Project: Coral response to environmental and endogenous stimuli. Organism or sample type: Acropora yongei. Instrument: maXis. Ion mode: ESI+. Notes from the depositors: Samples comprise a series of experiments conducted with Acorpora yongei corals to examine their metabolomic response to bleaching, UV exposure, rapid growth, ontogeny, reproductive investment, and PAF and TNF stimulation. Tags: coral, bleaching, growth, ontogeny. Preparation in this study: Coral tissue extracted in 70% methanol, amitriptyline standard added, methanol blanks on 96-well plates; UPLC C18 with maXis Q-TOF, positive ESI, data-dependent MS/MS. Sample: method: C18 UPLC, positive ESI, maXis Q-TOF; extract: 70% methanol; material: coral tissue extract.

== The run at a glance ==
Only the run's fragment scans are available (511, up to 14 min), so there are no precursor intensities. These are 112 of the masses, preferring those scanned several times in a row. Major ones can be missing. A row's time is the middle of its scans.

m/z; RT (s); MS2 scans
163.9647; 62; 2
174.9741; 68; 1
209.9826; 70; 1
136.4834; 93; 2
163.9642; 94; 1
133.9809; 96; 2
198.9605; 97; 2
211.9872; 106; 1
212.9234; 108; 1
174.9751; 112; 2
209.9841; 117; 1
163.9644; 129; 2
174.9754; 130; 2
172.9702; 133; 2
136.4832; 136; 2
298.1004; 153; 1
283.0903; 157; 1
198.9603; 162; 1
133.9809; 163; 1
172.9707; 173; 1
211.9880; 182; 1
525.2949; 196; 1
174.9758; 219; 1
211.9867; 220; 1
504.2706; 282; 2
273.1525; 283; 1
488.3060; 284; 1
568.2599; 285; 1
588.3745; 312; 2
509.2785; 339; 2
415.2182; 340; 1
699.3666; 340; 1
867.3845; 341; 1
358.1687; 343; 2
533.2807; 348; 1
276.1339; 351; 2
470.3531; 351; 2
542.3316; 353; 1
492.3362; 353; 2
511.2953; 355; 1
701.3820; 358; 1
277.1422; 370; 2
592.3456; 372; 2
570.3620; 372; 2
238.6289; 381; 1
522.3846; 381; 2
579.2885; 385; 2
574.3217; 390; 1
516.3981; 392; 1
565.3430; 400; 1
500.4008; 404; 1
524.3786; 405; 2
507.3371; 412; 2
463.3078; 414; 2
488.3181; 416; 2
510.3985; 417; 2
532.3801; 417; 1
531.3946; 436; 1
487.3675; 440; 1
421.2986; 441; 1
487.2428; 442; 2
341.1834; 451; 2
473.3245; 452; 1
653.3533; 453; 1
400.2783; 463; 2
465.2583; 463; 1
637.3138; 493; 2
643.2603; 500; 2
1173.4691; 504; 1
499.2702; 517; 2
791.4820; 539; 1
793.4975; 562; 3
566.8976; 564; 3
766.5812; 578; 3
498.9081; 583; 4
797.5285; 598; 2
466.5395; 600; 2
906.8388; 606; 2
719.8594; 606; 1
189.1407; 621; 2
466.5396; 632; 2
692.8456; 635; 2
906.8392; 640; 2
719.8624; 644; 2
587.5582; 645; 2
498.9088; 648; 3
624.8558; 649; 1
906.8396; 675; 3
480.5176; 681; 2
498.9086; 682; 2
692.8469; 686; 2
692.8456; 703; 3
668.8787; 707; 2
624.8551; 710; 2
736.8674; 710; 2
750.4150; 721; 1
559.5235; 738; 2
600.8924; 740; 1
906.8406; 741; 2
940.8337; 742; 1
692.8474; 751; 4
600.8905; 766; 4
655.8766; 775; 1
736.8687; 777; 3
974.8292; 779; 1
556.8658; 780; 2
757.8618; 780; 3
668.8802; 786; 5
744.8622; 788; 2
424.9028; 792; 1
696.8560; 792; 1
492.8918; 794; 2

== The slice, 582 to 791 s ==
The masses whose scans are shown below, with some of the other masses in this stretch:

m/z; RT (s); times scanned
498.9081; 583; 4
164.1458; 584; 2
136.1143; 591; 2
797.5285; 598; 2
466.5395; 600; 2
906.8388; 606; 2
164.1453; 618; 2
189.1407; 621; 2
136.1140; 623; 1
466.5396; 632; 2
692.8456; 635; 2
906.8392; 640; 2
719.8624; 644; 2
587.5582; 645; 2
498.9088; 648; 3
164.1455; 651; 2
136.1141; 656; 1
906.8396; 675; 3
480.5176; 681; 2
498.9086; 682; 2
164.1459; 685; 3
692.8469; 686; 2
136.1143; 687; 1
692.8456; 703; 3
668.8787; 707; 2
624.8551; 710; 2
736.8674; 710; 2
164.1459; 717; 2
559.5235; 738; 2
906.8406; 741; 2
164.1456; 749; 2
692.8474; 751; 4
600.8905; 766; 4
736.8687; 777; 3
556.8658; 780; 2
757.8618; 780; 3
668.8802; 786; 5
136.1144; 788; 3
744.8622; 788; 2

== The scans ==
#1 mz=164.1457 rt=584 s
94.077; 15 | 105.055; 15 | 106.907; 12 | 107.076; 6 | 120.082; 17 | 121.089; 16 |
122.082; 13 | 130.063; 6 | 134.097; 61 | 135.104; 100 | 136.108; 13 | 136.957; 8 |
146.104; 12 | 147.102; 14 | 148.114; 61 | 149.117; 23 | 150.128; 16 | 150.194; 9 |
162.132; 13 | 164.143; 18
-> C11H18N+; most likely C11H17N as [M+H]+. No structure assigned. Estimated probability 0.96. Likely class: Pyridines and derivatives.

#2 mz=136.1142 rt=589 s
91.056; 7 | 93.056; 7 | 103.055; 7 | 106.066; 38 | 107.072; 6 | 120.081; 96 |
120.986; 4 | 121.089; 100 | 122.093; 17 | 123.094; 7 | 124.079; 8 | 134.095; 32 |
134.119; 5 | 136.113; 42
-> Ion formula C9H14N+; adduct and structure open. Estimated probability 1.00. Likely class: Pyridines and derivatives.

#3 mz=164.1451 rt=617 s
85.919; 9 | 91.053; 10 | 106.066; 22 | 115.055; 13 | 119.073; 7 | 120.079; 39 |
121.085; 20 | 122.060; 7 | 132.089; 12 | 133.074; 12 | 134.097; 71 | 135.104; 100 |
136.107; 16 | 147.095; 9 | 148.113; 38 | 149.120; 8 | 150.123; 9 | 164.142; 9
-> C11H18N+; most likely C11H17N as [M+H]+. No structure assigned. Estimated probability 0.95.

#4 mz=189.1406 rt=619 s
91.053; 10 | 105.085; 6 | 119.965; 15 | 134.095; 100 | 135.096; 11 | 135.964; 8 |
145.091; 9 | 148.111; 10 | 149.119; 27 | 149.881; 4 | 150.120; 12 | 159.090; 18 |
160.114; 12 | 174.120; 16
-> Ion formula C12H17N2+; adduct and structure open. Estimated probability 0.99.

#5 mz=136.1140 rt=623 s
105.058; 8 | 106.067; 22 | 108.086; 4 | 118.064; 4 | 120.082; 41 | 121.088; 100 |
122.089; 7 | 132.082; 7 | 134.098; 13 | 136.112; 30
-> Ion formula C9H14N+; adduct and structure open. Estimated probability 1.00. Likely class: Pyridines and derivatives.

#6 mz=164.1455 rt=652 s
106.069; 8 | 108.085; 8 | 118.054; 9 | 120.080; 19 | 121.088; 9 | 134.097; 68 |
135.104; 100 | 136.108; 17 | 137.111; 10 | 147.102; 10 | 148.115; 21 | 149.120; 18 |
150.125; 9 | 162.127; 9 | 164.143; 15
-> C11H18N+; most likely C11H17N as [M+H]+. No structure assigned. Estimated probability 0.97.

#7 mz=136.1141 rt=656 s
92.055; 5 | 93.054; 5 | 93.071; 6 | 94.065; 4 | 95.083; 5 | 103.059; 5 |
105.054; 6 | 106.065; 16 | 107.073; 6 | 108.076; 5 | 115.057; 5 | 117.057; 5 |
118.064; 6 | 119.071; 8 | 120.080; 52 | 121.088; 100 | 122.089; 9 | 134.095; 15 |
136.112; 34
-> Ion formula C9H14N+; adduct and structure open. Estimated probability 1.00. Likely class: Pyridines and derivatives.

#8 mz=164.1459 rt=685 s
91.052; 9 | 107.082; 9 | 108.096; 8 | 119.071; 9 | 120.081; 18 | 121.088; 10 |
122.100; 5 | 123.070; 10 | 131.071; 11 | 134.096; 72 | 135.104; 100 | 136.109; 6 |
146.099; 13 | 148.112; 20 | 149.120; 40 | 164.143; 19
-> C11H18N+; most likely C11H17N as [M+H]+. No structure assigned. Estimated probability 0.96.

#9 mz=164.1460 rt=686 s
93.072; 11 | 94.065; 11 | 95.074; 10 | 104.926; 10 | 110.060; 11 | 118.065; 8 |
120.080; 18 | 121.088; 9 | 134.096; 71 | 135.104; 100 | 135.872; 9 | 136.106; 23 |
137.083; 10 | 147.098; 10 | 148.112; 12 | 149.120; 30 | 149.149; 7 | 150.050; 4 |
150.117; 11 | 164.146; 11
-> Ion formula C11H18N+; adduct and structure open. Estimated probability 0.99.

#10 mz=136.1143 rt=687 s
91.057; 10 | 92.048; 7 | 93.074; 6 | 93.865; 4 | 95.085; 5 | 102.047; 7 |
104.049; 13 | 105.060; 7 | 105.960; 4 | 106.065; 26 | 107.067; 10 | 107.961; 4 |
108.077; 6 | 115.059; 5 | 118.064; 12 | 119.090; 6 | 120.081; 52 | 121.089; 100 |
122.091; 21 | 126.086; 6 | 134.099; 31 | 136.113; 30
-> Ion formula C9H14N+; adduct and structure open. Estimated probability 1.00. Likely class: Pyridines and derivatives.

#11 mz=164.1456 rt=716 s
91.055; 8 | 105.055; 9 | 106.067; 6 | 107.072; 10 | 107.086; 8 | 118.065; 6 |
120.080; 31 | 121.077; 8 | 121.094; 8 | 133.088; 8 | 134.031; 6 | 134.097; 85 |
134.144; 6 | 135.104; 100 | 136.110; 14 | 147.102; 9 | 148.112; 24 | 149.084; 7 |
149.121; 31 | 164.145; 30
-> C11H18N+; most likely C11H17N as [M+H]+. No structure assigned. Estimated probability 0.97. Likely class: Pyridines and derivatives.

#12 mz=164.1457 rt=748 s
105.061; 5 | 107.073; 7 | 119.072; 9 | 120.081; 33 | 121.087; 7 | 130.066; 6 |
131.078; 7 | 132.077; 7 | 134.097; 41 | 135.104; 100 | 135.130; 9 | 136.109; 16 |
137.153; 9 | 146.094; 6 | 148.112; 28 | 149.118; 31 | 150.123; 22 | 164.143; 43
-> C11H18N+; most likely C11H17N as [M+H]+. No structure assigned. Estimated probability 0.97.

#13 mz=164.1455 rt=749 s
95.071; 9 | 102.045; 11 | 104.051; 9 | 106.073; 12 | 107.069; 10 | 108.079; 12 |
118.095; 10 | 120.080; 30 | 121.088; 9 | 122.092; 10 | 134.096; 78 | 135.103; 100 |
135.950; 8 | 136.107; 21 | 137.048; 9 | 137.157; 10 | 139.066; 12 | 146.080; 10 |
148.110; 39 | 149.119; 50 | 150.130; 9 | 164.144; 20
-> C11H18N+; most likely C11H17N as [M+H]+. No structure assigned. Estimated probability 0.96. Likely class: Pyridines and derivatives.

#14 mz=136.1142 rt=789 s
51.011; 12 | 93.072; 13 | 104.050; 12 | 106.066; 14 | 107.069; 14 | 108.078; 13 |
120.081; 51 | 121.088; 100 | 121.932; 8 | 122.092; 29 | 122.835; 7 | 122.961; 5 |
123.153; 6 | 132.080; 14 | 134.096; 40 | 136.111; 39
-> Ion formula C9H14N+; adduct and structure open. Estimated probability 0.92.

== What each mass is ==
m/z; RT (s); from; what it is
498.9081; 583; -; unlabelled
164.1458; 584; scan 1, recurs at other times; probably C11H17N [M+H]+ (perhaps background, or a peak's tail)
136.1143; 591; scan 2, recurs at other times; C9H14N+ (perhaps background, or a peak's tail)
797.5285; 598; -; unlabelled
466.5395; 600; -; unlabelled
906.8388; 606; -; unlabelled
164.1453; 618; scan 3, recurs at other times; probably C11H17N [M+H]+ (perhaps background, or a peak's tail)
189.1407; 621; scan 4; C12H17N2+
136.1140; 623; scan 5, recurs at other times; C9H14N+ (perhaps background, or a peak's tail)
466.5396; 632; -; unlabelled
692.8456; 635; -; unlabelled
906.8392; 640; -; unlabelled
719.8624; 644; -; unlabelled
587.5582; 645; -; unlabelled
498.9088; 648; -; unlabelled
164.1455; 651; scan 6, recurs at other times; probably C11H17N [M+H]+ (perhaps background, or a peak's tail)
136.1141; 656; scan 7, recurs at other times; C9H14N+ (perhaps background, or a peak's tail)
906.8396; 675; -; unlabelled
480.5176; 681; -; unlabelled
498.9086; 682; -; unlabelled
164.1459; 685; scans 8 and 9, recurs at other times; probably C11H17N [M+H]+ (perhaps background, or a peak's tail)
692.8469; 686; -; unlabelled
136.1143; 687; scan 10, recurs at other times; C9H14N+ (perhaps background, or a peak's tail)
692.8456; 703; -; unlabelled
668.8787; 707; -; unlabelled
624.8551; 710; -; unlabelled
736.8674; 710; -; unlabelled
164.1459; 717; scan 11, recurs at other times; probably C11H17N [M+H]+ (perhaps background, or a peak's tail)
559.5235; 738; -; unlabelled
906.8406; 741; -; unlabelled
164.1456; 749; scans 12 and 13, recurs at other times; probably C11H17N [M+H]+ (perhaps background, or a peak's tail)
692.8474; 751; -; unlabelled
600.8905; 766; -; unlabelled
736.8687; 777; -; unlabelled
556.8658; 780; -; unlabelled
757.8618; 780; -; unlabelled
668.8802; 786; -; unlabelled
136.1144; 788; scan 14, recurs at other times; C9H14N+ (perhaps background, or a peak's tail)
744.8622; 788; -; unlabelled